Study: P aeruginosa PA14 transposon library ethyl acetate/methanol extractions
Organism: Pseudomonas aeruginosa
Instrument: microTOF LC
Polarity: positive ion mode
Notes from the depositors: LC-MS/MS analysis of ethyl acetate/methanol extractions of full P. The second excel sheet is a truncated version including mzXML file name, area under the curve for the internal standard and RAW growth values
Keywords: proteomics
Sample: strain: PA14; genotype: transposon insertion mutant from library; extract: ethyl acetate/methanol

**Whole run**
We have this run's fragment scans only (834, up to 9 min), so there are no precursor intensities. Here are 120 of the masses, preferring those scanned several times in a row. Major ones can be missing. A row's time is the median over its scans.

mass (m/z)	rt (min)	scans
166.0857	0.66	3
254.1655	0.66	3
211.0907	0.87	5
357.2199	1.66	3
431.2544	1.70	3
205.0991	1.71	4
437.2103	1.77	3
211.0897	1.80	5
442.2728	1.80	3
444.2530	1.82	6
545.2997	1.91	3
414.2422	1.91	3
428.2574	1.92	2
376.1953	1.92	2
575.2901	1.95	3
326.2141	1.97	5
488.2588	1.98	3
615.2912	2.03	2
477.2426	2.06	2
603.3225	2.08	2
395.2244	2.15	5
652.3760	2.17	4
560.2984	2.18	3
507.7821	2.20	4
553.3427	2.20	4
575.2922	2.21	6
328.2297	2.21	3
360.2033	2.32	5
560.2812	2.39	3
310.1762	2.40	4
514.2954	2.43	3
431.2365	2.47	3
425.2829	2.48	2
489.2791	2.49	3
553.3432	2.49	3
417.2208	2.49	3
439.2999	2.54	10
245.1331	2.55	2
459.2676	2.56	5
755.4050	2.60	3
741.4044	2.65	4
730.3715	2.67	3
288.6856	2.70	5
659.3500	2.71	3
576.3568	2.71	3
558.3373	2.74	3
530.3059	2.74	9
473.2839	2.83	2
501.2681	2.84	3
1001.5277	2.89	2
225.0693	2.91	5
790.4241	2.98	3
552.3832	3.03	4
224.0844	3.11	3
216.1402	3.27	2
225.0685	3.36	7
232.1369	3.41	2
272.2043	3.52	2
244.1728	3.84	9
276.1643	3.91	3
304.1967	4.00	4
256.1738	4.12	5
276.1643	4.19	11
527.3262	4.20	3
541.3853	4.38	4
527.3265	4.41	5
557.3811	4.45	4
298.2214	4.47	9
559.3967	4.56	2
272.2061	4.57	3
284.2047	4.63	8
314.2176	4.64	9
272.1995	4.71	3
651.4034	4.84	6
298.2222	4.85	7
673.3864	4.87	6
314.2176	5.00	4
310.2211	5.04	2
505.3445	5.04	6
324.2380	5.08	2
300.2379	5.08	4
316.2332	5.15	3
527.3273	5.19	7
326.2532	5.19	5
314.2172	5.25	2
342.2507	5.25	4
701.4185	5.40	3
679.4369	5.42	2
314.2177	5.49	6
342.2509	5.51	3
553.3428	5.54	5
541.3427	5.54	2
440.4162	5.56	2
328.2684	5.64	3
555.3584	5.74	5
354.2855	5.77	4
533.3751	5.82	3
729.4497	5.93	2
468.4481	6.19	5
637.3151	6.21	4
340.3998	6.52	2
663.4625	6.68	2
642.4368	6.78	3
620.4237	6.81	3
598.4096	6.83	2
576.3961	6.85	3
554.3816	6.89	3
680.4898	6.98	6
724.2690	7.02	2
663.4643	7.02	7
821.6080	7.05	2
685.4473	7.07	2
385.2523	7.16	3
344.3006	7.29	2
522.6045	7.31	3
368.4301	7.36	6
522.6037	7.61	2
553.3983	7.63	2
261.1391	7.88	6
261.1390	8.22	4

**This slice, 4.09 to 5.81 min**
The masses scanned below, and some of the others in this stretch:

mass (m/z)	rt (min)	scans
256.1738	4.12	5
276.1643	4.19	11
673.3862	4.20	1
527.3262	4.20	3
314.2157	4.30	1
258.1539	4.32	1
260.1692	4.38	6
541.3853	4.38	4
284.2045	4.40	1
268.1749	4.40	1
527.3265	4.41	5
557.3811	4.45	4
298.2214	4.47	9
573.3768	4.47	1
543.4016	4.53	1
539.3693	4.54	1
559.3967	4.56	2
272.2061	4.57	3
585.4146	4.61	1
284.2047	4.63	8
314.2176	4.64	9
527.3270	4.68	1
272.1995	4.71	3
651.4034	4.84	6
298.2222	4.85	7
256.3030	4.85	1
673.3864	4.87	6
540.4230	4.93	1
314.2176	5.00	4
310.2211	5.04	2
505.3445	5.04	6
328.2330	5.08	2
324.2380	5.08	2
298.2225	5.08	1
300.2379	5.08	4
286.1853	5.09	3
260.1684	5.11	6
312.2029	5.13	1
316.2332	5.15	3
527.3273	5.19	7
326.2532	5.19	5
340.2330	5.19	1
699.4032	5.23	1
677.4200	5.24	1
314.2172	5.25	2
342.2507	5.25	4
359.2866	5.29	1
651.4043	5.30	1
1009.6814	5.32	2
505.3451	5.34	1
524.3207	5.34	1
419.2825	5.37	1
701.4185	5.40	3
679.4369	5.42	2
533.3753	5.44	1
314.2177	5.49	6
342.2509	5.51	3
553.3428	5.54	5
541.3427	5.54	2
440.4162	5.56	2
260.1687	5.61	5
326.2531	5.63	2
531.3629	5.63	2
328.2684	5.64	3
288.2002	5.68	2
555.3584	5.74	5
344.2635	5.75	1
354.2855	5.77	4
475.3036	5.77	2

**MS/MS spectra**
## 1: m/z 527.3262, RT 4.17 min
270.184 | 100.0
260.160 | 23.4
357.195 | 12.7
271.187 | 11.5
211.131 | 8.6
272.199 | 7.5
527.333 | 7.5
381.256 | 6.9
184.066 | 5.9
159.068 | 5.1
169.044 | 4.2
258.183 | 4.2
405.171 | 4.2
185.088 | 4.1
[M+Na]+ of C26H48O9; a weak lead is Rha-C10-C10, CCCCCCCC(CC(=O)O)OC(=O)CC(CCCCCCC)OC1OC(C)C(O)C(O)C1O or something close to it. This scan alone may not settle the call.
Candidates for C26H48O9 [M+Na]+, with the chance of each:
  Rha-C10-C10, CCCCCCCC(CC(=O)O)OC(=O)CC(CCCCCCC)OC1OC(C)C(O)C(O)C1O 37%
  other 63%

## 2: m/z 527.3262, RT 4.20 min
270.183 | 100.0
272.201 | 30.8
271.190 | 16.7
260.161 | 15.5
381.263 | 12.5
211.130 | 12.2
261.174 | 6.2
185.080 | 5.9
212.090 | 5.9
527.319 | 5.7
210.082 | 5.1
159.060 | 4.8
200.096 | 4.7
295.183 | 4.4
[M+Na]+ of C26H48O9; a weak lead is Rha-C10-C10, CCCCCCCC(CC(=O)O)OC(=O)CC(CCCCCCC)OC1OC(C)C(O)C(O)C1O or something close to it. This scan alone may not settle the call.
Assigned peaks:
  211.130 = C10H20NaO3+
  527.319 = C26H48NaO9+ precursor

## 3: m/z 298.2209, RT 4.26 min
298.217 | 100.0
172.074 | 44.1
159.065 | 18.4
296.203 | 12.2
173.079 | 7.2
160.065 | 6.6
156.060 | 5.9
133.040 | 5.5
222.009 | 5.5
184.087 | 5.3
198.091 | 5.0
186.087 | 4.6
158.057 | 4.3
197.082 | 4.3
Tentative composition C20H28NO+.

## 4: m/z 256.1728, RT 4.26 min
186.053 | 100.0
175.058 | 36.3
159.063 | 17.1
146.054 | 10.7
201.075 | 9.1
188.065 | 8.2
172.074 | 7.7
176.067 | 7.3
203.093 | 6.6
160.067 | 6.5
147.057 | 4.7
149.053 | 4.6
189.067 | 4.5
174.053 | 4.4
Likely calcium adduct ion: CaC13H28O2+.

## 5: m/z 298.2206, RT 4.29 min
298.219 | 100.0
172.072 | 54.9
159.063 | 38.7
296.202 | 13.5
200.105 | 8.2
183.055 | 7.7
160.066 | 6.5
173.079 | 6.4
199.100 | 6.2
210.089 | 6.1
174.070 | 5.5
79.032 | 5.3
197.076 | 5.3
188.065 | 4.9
C20H28NO+; most likely C20H27NO as [M+H]+. No structure assigned.

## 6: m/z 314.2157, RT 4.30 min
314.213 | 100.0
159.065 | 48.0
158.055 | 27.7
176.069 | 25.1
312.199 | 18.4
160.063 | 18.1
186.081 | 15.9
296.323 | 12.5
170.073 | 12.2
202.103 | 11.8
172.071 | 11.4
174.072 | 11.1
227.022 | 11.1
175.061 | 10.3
Tentative composition C20H28NO2+. This scan alone may not settle the call. Much of the strong signal is not assigned to this ion.

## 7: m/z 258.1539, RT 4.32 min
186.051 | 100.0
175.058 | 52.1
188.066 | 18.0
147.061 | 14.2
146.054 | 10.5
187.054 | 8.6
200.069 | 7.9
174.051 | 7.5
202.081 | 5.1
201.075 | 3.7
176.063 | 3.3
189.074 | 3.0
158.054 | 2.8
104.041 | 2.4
Likely calcium adduct ion: CaC13H25NNa+.

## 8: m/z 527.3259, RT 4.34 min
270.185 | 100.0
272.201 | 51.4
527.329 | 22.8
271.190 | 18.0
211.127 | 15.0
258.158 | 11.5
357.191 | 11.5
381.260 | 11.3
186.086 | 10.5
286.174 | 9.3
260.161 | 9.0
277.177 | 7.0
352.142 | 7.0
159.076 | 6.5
[M+Na]+ of C26H48O9; a weak lead is Rha-C10-C10, CCCCCCCC(CC(=O)O)OC(=O)CC(CCCCCCC)OC1OC(C)C(O)C(O)C1O or something close to it. This scan alone may not settle the call.
Candidates for C26H48O9 [M+Na]+, with the chance of each:
  Rha-C10-C10, CCCCCCCC(CC(=O)O)OC(=O)CC(CCCCCCC)OC1OC(C)C(O)C(O)C1O 32%
  other 68%
Assigned peaks:
  159.076 = C9H12NaO+
  381.260 = C20H38NaO5+

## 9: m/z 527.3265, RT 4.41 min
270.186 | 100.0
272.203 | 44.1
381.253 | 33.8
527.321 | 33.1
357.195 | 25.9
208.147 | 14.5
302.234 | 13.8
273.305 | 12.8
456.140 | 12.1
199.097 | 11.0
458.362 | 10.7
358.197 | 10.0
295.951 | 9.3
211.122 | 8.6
Tentative composition C26H48NaO9+. This scan alone may not settle the call. Much of the strong signal is not assigned to this ion.

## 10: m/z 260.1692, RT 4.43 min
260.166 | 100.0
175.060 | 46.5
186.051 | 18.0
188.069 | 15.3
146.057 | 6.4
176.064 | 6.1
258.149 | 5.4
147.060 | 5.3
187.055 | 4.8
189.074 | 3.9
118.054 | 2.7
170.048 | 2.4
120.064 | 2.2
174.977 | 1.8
Likely calcium adduct ion: CaC15H26N+.

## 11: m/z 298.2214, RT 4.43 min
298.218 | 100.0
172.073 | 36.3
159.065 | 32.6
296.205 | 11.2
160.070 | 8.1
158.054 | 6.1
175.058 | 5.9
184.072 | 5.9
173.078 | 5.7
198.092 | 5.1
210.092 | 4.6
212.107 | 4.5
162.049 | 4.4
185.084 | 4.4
C20H28NO+; most likely C20H27NO as [M+H]+. No structure assigned.

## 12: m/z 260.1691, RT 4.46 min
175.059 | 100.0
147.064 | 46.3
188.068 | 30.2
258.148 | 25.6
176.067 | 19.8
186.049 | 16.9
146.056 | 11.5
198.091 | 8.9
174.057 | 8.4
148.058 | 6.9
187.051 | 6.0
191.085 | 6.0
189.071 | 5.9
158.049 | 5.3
Likely calcium adduct ion: CaC15H26N+. This scan alone may not settle the call.

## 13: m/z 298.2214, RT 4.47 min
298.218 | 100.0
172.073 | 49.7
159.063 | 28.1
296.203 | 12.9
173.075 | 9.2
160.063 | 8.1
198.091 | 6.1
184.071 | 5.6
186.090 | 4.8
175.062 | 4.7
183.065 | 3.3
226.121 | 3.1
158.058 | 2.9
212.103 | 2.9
C20H28NO+; most likely C20H27NO as [M+H]+. No structure assigned.

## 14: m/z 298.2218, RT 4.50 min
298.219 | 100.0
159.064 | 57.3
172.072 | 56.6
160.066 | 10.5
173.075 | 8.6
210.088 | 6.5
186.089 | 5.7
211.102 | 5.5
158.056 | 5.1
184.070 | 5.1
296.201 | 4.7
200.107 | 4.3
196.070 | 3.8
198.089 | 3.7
Tentative composition C20H28NO+. Much of the strong signal is not assigned to this ion.

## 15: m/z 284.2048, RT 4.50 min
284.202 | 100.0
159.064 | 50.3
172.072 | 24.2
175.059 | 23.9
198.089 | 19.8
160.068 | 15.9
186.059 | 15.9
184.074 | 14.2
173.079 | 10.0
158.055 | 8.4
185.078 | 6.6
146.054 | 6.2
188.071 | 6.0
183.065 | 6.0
Tentative composition C19H26NO+. This scan alone may not settle the call.

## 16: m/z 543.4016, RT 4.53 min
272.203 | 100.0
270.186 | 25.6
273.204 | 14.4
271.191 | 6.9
Tentative composition C36H51N2O2+.
Assigned peaks:
  270.186 = C18H24NO+
  272.203 = C18H26NO+

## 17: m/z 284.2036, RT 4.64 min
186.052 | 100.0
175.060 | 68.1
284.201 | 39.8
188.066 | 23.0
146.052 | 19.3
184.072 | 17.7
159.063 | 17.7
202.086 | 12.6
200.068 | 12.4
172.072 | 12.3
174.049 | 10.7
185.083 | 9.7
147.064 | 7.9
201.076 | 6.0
Tentative composition C19H26NO+. This scan alone may not settle the call. Much of the strong signal is not assigned to this ion.

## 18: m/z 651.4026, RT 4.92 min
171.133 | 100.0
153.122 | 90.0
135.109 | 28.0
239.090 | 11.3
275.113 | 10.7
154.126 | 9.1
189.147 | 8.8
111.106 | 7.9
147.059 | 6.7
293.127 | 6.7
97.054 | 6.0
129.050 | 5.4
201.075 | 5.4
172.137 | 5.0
Tentative composition C32H59O13+. This scan alone may not settle the call. Much of the strong signal is not assigned to this ion.

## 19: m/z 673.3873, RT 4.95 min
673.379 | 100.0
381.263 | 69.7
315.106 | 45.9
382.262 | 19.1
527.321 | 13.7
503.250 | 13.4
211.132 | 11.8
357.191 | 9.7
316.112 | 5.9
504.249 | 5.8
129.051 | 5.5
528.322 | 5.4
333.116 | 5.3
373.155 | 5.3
[M+Na]+ of C32H58O13; a weak lead is Rha-Rha-C10-C10, CCCCCCCC(CC(=O)O)OC(=O)CC(CCCCCCC)OC1OC(C)C(O)C(O)C1OC1OC(C)C(O)C(O)C1O or something close to it.
Assigned peaks:
  129.051 = C4H10NaO3+
  673.379 = C32H58NaO13+ precursor

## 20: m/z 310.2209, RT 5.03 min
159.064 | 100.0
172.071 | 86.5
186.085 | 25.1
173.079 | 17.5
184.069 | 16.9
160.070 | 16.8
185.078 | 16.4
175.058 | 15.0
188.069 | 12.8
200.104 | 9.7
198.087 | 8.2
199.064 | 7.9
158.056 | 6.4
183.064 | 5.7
Tentative composition C21H28NO+. This scan alone may not settle the call. Much of the strong signal is not assigned to this ion.

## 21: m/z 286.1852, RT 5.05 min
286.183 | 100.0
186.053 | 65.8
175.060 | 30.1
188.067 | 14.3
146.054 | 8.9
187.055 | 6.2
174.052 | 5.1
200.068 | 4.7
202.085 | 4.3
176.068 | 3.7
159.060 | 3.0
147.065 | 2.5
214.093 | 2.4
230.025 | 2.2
Likely calcium adduct ion: CaC15H29NNa+.

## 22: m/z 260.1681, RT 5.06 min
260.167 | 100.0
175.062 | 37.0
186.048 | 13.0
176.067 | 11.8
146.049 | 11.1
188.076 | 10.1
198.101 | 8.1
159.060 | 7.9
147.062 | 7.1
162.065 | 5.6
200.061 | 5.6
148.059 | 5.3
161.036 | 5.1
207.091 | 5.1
Tentative composition C16H22NO2+. This scan alone may not settle the call.

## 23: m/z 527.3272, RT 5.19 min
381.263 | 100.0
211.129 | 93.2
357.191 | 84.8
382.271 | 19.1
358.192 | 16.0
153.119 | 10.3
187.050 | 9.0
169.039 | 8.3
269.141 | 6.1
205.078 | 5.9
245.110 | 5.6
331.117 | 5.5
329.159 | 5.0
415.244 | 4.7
[M+Na]+ of C26H48O9; a weak lead is Rha-C10-C10, CCCCCCCC(CC(=O)O)OC(=O)CC(CCCCCCC)OC1OC(C)C(O)C(O)C1O or something close to it.
Assigned peaks:
  211.129 = C10H20NaO3+
  269.141 = C14H21O5+

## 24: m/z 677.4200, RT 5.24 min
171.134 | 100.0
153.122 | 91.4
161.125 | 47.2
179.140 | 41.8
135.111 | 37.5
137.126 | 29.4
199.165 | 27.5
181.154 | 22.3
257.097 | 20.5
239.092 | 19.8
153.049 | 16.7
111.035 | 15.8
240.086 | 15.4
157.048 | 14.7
Tentative composition C34H61O13+. This scan alone may not settle the call. Much of the strong signal is not assigned to this ion.

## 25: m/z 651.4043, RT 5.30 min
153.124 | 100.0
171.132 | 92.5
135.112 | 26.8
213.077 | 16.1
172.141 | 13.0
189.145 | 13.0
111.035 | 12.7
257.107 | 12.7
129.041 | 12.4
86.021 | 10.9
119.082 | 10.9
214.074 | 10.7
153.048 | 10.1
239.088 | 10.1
Tentative composition C32H59O13+. This scan alone may not settle the call. Much of the strong signal is not assigned to this ion.

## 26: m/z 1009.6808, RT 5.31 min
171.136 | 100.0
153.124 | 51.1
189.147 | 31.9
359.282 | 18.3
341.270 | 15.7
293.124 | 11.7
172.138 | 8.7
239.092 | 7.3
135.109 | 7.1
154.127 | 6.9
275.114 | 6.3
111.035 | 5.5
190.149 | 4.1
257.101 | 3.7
Composition C52H97O18+; not identified further. Another ion of the same compound would help confirm this. Much of the strong signal is not assigned to this ion.

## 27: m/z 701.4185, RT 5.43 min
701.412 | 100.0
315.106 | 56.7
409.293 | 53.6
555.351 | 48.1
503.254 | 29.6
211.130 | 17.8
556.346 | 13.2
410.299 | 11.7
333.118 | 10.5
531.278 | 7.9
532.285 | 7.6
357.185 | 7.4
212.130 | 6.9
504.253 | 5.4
[M+Na]+ of C34H62O13; a weak lead is CCCCCCCCCC(CC(=O)O)OC(=O)CC(CCCCCCC)OC1OC(C)C(O)C(O)C1OC1OC(C)C(O)C(O)C1O or something close to it.
Candidates for C34H62O13 [M+Na]+, with the chance of each:
  CCCCCCCCCC(CC(=O)O)OC(=O)CC(CCCCCCC)OC1OC(C)C(O)C(O)C1OC1OC(C)C(O)C(O)C1O 38%
  other 62%
Assigned peaks:
  503.254 = C24H39O11+
  555.351 = C28H52NaO9+
  701.412 = C34H62NaO13+ precursor

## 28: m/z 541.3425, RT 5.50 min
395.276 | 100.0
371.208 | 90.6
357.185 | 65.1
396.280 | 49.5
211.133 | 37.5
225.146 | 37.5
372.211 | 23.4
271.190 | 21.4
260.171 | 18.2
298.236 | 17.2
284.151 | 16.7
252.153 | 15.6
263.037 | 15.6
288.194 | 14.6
C27H50NaO9+; most likely C27H50O9 as [M+Na]+. No structure assigned. This scan alone may not settle the call.
Candidates for C27H50O9 [M+Na]+, with the chance of each:
  CCCCCCCCC(CC(=O)OC(CCCCCCC)CC(=O)O)OC1OC(C)C(O)C(O)C1O 5%
  CCCCCCCCC(CC(=O)O)OC(=O)CC(CCCCCCC)OC1OC(C)C(O)C(O)C1O (in silico) 5%
  other 90%
Assigned peaks:
  225.146 = C11H22NaO3+
  357.185 = C16H30NaO7+
  395.276 = C21H40NaO5+

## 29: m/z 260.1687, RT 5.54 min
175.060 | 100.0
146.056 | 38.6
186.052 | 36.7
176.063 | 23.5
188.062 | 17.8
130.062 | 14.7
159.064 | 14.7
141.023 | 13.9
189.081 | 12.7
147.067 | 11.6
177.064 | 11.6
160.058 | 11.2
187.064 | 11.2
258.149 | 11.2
Likely calcium adduct ion: CaC15H26N+. This scan alone may not settle the call.

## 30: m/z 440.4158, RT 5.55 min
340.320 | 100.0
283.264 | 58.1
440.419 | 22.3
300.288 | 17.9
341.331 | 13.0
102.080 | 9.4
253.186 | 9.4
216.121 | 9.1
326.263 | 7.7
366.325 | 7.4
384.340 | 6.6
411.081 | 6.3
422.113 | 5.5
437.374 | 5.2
C27H54NO3+; most likely C27H53NO3 as [M+H]+. No structure assigned.
Candidates for C27H53NO3 [M+H]+, with the chance of each:
  CCCCCCCCCCCCCCCC(=O)OCCN1C(C)(C)CC(O)CC1(C)C (in silico) 22%
  other 78%
Assigned peaks:
  283.264 = C18H35O2+
  300.288 = C18H38NO2+
  340.320 = C21H42NO2+

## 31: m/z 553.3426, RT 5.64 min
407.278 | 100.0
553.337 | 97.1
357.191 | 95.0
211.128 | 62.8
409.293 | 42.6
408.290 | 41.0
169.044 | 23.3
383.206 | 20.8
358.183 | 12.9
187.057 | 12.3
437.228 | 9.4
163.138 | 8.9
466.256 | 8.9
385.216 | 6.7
C28H50NaO9+; most likely C28H50O9 as [M+Na]+. No structure assigned. This scan alone may not settle the call.
Candidates for C28H50O9 [M+Na]+, with the chance of each:
  CCCCCCC=CCC(CC(=O)OC(CCCCCCC)CC(=O)O)OC1OC(C)C(O)C(O)C1O 11%
  CCCCCCCC=CC(CC(=O)O)OC(=O)CC(CCCCCCC)OC1OC(C)C(O)C(O)C1O (in silico) 10%
  other 79%
Assigned peaks:
  187.057 = C6H12NaO5+
  385.216 = C18H34NaO7+
  407.278 = C22H40NaO5+
  553.337 = C28H50NaO9+ precursor

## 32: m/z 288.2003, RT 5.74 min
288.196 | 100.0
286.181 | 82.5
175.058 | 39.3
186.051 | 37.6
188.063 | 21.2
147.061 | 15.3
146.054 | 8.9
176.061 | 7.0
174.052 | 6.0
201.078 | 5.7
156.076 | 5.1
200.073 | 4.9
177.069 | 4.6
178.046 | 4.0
Tentative composition C18H26NO2+.

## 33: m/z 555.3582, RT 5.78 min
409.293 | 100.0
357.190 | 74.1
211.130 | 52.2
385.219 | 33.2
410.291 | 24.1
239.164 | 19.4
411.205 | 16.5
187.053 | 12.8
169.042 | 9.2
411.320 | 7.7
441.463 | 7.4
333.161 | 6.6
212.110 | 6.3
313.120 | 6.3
[M+Na]+ of C28H52O9; a weak lead is CCCCCCCCCC(CC(=O)O)OC(=O)CC(CCCCCCC)OC1OC(C)C(O)C(O)C1O or something close to it.
Candidates for C28H52O9 [M+Na]+, with the chance of each:
  CCCCCCCCCC(CC(=O)O)OC(=O)CC(CCCCCCC)OC1OC(C)C(O)C(O)C1O 41%
  CCCCCCCCCC(CC(=O)OC(CCCCCCC)CC(=O)O)OC1OC(C)C(O)C(O)C1O 14%
  other 45%
Assigned peaks:
  211.130 = C10H20NaO3+
  409.293 = C22H42NaO5+

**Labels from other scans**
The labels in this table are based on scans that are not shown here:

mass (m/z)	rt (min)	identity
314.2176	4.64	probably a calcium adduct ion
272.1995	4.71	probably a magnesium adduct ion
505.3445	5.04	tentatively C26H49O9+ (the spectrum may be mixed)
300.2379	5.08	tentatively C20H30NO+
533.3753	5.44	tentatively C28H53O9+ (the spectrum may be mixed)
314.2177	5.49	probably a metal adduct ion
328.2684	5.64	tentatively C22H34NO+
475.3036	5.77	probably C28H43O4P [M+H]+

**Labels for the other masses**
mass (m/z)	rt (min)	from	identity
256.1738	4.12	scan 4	probably a calcium adduct ion
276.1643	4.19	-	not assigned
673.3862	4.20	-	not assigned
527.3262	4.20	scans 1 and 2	tentatively Rha-C10-C10 or an isomer, C26H48O9 [M+Na]+
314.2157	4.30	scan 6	tentatively C20H28NO2+ (the spectrum may be mixed)
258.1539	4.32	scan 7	probably a calcium adduct ion
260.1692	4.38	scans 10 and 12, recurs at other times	probably a calcium adduct ion (perhaps background, or a peak's tail)
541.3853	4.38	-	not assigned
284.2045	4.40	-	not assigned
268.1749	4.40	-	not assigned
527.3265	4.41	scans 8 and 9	tentatively Rha-C10-C10 or an isomer, C26H48O9 [M+Na]+
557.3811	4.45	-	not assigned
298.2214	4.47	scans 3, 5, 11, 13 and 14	probably C20H27NO [M+H]+
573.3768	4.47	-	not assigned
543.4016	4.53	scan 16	tentatively C36H51N2O2+
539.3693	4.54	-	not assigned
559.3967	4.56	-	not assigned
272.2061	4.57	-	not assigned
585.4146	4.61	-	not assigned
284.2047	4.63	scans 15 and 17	tentatively C19H26NO+
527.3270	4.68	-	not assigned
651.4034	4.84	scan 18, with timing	probably [M+H]+ of the molecule that gives 673.3864 (tentatively Rha-Rha-C10-C10 or an isomer)
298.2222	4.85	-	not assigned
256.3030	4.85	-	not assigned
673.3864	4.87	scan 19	tentatively Rha-Rha-C10-C10 or an isomer, C32H58O13 [M+Na]+
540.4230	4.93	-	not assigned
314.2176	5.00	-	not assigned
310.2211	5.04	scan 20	tentatively C21H28NO+ (the spectrum may be mixed)
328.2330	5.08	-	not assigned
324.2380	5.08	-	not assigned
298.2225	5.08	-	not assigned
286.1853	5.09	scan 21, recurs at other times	probably a calcium adduct ion (perhaps background, or a peak's tail)
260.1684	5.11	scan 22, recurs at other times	tentatively C16H22NO2+ (perhaps background, or a peak's tail)
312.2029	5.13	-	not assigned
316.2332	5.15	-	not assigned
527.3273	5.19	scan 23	tentatively Rha-C10-C10 or an isomer, C26H48O9 [M+Na]+
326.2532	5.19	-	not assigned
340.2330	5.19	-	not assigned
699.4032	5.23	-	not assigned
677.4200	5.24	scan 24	tentatively C34H61O13+ (the spectrum may be mixed)
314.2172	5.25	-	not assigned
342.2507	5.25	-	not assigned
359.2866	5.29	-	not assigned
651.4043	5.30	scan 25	tentatively C32H59O13+ (the spectrum may be mixed)
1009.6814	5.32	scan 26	probably C52H97O18+ (the spectrum may be mixed)
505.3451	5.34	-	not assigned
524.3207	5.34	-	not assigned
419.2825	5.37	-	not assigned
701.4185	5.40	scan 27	tentatively CCCCCCCCCC(CC(=O)O)OC(=O)CC(CCCCCCC)OC1OC(C)C(O)C(O)C1OC1OC(C)C(O)C(O)C1O or an isomer, C34H62O13 [M+Na]+
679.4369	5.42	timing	probably [M+H]+ of the molecule that gives 701.4185 (C34H62O13)
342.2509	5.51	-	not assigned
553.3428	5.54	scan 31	probably C28H50O9 [M+Na]+
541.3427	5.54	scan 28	probably C27H50O9 [M+Na]+
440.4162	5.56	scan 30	probably C27H53NO3 [M+H]+
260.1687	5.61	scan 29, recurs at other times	probably a calcium adduct ion (perhaps background, or a peak's tail)
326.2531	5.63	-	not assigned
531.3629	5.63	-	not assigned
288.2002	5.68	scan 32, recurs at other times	tentatively C18H26NO2+ (perhaps background, or a peak's tail)
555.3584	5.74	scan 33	tentatively CCCCCCCCCC(CC(=O)O)OC(=O)CC(CCCCCCC)OC1OC(C)C(O)C(O)C1O or an isomer, C28H52O9 [M+Na]+
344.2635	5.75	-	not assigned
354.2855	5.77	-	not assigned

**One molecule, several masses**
- At 4.87 min, 2 masses probably come from one molecule, tentatively Rha-Rha-C10-C10 or an isomer (C32H58O13): 673.3864 [M+Na]+ and 651.4034 [M+H]+.
- At 5.40 min, 2 masses probably come from one molecule, tentatively CCCCCCCCCC(CC(=O)O)OC(=O)CC(CCCCCCC)OC1OC(C)C(O)C(O)C1OC1OC(C)C(O)C(O)C1O or an isomer (C34H62O13): 701.4185 [M+Na]+ and 679.4369 [M+H]+.